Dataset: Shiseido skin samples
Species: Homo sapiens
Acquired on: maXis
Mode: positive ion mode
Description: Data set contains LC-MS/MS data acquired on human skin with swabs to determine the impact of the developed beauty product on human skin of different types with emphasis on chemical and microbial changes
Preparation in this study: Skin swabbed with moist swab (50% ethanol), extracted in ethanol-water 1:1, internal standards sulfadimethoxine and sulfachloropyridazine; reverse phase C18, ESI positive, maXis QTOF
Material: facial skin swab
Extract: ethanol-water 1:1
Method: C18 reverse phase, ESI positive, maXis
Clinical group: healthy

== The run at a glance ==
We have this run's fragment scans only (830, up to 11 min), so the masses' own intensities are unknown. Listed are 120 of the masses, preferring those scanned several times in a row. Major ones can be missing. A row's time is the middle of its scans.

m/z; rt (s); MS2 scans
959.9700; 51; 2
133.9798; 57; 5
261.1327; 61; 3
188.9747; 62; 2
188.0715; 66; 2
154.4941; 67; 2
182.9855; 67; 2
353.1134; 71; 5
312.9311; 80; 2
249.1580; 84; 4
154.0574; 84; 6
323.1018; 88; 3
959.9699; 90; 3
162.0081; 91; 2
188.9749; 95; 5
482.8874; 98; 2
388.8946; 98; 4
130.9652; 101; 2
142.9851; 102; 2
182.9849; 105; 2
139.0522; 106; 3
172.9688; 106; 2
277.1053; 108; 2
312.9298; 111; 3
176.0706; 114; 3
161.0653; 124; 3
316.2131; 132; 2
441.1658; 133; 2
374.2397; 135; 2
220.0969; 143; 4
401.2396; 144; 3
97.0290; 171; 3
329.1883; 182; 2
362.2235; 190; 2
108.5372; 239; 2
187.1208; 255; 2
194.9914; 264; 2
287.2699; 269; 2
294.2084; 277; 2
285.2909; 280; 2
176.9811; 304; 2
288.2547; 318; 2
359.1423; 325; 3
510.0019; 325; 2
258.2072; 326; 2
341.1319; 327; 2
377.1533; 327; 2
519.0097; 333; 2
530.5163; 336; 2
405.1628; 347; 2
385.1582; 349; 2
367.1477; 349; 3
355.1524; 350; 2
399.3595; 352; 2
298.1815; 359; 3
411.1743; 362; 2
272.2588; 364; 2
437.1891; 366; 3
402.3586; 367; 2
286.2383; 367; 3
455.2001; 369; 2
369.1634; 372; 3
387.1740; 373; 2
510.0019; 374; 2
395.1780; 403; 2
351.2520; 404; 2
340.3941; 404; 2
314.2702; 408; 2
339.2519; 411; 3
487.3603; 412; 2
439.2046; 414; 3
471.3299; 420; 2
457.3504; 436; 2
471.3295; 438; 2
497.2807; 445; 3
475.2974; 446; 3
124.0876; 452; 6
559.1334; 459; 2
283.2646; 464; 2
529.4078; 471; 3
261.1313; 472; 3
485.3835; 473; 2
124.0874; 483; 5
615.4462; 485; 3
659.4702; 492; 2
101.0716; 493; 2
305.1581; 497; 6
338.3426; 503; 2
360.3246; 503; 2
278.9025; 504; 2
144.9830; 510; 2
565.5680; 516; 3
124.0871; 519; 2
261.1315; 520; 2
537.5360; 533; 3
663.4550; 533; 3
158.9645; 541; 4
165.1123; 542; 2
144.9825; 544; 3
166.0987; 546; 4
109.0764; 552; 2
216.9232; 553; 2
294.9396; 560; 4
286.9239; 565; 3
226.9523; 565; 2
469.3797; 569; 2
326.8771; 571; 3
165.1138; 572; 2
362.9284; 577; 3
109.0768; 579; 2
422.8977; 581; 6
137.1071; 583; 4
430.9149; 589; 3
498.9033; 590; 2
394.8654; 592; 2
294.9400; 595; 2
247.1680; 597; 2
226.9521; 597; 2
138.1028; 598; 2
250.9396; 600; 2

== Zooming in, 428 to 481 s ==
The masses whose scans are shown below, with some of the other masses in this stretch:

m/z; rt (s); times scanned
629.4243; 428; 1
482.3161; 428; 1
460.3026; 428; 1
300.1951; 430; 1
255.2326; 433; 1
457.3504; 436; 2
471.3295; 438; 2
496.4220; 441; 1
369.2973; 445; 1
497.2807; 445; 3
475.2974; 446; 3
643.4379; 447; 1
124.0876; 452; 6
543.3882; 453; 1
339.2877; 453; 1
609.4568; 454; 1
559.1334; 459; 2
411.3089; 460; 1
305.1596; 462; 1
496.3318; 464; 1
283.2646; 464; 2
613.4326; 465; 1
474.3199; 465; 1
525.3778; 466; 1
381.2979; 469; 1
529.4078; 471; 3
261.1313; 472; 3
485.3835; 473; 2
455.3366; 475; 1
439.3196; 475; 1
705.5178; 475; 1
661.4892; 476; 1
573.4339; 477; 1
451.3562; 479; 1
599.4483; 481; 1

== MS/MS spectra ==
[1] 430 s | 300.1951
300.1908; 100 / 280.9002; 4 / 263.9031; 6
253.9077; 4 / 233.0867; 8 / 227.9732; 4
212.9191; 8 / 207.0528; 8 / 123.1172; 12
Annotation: Composition C17H27NNaO2+; not identified further. This ion alone may not settle the call.

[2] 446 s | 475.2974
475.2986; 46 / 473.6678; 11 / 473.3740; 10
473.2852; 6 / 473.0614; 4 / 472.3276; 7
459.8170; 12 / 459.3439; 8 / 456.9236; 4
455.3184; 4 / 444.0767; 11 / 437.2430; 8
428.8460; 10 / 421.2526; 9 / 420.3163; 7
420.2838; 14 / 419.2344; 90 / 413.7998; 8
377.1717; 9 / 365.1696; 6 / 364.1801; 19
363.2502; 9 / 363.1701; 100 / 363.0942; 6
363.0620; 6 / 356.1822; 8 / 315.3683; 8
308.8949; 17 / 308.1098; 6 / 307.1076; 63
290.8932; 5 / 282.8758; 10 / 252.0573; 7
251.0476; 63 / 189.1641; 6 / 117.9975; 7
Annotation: Tentatively bis(2,4-ditert-butylphenyl) hydrogen phosphate, CC(C)(C)c1ccc(OP(=O)(O)Oc2ccc(C(C)(C)C)cc2C(C)(C)C)c(C(C)(C)C)c1 (C28H43O4P, [M+H]+). This scan alone may not settle the call.
Peak assignments: m/z 475.2986 C28H44O4P+ precursor; m/z 421.2526 C24H38O4P+; m/z 419.2344 C24H36O4P+; m/z 363.1701 C20H28O4P+; m/z 307.1076 C16H20O4P+; m/z 189.1641 C14H21+
Possible structures for C28H43O4P [M+H]+ (probability): bis(2,4-ditert-butylphenyl) hydrogen phosphate, CC(C)(C)c1ccc(OP(=O)(O)Oc2ccc(C(C)(C)C)cc2C(C)(C)C)c(C(C)(C)C)c1, p=0.53; bis(3,5-ditert-butylphenyl) hydrogen phosphate, CC(C)(C)c1cc(OP(=O)(O)Oc2cc(C(C)(C)C)cc(C(C)(C)C)c2)cc(C(C)(C)C)c1, p=0.03; something else, p=0.44

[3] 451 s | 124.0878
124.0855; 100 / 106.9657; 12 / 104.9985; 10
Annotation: Best ion formula, uncertain: C6H10N3+. This scan alone may not settle the call.

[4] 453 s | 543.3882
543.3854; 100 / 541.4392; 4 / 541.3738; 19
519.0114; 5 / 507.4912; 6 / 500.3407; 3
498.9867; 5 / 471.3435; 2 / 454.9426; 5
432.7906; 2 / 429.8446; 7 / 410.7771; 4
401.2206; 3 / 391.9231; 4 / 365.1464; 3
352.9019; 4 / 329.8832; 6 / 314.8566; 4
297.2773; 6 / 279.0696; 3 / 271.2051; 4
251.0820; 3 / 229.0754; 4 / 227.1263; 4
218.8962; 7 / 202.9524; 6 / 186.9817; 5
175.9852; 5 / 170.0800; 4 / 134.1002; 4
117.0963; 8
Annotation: Best ion formula, uncertain: C28H56NaO8+. This ion alone may not settle the call.

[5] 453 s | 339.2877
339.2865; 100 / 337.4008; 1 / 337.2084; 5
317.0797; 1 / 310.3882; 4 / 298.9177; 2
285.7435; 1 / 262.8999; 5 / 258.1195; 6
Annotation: Composition C19H40NaO3+; not identified further. This ion alone may not settle the call.

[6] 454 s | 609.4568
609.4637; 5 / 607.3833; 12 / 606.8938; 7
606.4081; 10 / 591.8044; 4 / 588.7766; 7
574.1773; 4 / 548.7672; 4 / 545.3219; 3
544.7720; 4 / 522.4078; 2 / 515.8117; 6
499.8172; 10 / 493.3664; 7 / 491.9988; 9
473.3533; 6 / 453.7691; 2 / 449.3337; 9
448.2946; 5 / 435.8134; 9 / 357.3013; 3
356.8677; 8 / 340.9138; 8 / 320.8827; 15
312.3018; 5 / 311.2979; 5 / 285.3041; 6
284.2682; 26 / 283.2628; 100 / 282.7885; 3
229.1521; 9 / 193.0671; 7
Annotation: [M+H]+ of C32H64O10; a weak lead is CCCCCCCCCCCCCCCC(=O)OCCOCCOCCOCCOCCOCCOCCOCCO or something close to it. This scan alone may not settle the call.
Peak assignments: m/z 609.4637 C32H65O10+ precursor; m/z 311.2979 C20H39O2+; m/z 283.2628 C18H35O2+; m/z 193.0671 C14H9O+

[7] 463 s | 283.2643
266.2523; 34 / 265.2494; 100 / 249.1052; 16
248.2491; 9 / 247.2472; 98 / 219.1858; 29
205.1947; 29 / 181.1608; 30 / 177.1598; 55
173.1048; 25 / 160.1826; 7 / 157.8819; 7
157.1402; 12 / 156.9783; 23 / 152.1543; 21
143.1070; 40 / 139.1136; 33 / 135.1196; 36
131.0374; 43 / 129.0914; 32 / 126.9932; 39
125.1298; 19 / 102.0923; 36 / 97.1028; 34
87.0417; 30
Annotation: C18H35O2+; most likely C18H34O2 as [M+H]+. No structure assigned. Much of the strong signal is not assigned to this ion.

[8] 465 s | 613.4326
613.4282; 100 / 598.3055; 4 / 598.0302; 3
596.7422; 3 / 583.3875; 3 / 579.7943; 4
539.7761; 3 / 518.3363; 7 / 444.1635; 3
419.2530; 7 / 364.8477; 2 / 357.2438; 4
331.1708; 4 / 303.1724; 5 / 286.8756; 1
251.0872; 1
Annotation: Best ion formula, uncertain: C32H62NaO9+. This ion alone may not settle the call.

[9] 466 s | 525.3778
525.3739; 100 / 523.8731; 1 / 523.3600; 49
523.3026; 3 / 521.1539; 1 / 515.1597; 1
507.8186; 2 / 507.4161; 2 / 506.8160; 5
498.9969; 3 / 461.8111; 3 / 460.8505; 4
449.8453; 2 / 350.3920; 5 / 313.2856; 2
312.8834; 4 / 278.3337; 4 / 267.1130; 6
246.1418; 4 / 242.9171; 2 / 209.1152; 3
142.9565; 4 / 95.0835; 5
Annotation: Composition C28H54NaO7+; not identified further. This scan alone may not settle the call.

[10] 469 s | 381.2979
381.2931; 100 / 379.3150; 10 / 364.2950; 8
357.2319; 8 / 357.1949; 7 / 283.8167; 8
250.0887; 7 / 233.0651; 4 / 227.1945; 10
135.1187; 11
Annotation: Best ion formula, uncertain: C21H42NaO4+. This ion alone may not settle the call.

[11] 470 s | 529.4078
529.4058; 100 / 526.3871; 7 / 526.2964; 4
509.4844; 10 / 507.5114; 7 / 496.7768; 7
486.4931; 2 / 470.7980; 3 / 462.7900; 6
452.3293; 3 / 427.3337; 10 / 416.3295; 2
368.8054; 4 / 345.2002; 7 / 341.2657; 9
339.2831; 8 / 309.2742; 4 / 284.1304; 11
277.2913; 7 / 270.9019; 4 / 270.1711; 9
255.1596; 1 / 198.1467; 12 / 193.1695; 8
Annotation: Best ion formula, uncertain: C28H58NaO7+. This ion alone may not settle the call.

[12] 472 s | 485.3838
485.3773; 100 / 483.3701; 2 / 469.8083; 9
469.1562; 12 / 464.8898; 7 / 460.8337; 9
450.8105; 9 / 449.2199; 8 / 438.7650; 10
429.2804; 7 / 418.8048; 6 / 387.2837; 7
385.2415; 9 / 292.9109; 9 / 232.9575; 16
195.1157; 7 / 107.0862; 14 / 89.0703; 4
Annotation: Best ion formula, uncertain: C26H54NaO6+. This ion alone may not settle the call.

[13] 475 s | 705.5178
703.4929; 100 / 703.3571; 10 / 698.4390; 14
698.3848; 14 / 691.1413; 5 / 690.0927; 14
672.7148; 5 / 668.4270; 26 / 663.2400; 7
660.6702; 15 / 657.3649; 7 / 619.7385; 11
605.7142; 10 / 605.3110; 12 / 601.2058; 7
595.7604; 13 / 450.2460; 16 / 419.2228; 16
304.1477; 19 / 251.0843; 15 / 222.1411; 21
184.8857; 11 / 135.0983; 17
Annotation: Best ion formula, uncertain: C36H74NaO11+. This ion alone may not settle the call.

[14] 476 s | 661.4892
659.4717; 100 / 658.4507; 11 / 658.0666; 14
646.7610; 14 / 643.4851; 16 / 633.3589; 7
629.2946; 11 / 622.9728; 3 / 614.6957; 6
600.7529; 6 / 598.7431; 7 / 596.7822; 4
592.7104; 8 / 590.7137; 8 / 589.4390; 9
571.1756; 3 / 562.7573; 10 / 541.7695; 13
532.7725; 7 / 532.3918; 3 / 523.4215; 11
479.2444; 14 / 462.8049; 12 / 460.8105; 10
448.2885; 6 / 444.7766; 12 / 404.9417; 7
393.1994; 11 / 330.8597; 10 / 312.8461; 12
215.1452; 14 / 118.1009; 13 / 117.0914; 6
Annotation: Best ion formula, uncertain: C34H70NaO10+. This ion alone may not settle the call.

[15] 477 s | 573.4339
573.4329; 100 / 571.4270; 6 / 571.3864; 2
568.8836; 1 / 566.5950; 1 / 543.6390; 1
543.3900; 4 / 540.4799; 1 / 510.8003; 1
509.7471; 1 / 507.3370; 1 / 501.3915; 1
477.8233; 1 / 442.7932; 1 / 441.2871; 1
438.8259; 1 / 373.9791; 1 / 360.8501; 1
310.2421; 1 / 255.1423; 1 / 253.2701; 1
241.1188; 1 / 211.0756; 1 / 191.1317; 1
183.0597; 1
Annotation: Composition C30H62NaO8+; not identified further. This ion alone may not settle the call.

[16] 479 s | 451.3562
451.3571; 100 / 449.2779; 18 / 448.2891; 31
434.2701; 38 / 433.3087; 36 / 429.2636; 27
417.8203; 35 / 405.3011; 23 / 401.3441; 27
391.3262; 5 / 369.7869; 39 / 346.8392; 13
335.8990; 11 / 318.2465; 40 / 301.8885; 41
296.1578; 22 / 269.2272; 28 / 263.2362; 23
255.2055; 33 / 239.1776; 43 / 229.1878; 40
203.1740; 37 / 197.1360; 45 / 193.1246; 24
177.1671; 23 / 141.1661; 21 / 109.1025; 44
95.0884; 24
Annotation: Composition C31H47O2+; not identified further. This scan alone may not settle the call. Much of the strong signal is not assigned to this ion.

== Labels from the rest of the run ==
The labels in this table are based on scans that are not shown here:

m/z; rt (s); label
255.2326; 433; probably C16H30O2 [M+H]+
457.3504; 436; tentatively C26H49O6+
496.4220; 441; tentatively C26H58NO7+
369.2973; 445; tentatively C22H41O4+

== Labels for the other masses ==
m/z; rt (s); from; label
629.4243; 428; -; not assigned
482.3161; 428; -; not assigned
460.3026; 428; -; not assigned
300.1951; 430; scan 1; probably C17H27NNaO2+
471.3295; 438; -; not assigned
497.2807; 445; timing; probably [M+Na]+ of the molecule that gives 475.2974 (C28H43O4P), usually a lab contaminant
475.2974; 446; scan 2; tentatively bis(2,4-ditert-butylphenyl) hydrogen phosphate, C28H43O4P [M+H]+, usually a lab contaminant
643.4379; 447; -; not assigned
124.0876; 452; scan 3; tentatively C6H10N3+
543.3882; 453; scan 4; tentatively C28H56NaO8+
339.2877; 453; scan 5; probably C19H40NaO3+
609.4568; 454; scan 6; tentatively CCCCCCCCCCCCCCCC(=O)OCCOCCOCCOCCOCCOCCOCCOCCO or an isomer, C32H64O10 [M+H]+, usually a lab contaminant
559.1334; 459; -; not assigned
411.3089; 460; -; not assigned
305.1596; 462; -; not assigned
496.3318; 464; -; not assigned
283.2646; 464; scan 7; probably C18H34O2 [M+H]+ (the spectrum may be mixed)
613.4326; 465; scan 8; tentatively C32H62NaO9+
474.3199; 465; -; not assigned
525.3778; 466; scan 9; probably C28H54NaO7+
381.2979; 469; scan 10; tentatively C21H42NaO4+
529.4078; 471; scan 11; tentatively C28H58NaO7+
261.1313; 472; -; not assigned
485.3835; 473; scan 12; tentatively C26H54NaO6+
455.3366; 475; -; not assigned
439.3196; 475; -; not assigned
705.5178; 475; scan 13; tentatively C36H74NaO11+
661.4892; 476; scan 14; tentatively C34H70NaO10+
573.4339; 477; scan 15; probably C30H62NaO8+
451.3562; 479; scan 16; probably C31H47O2+ (the spectrum may be mixed)
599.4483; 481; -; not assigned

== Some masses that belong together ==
- At 446 s, 2 masses probably come from one molecule, tentatively bis(2,4-ditert-butylphenyl) hydrogen phosphate (C28H43O4P), usually a lab contaminant: 475.2974 [M+H]+ and 497.2807 [M+Na]+.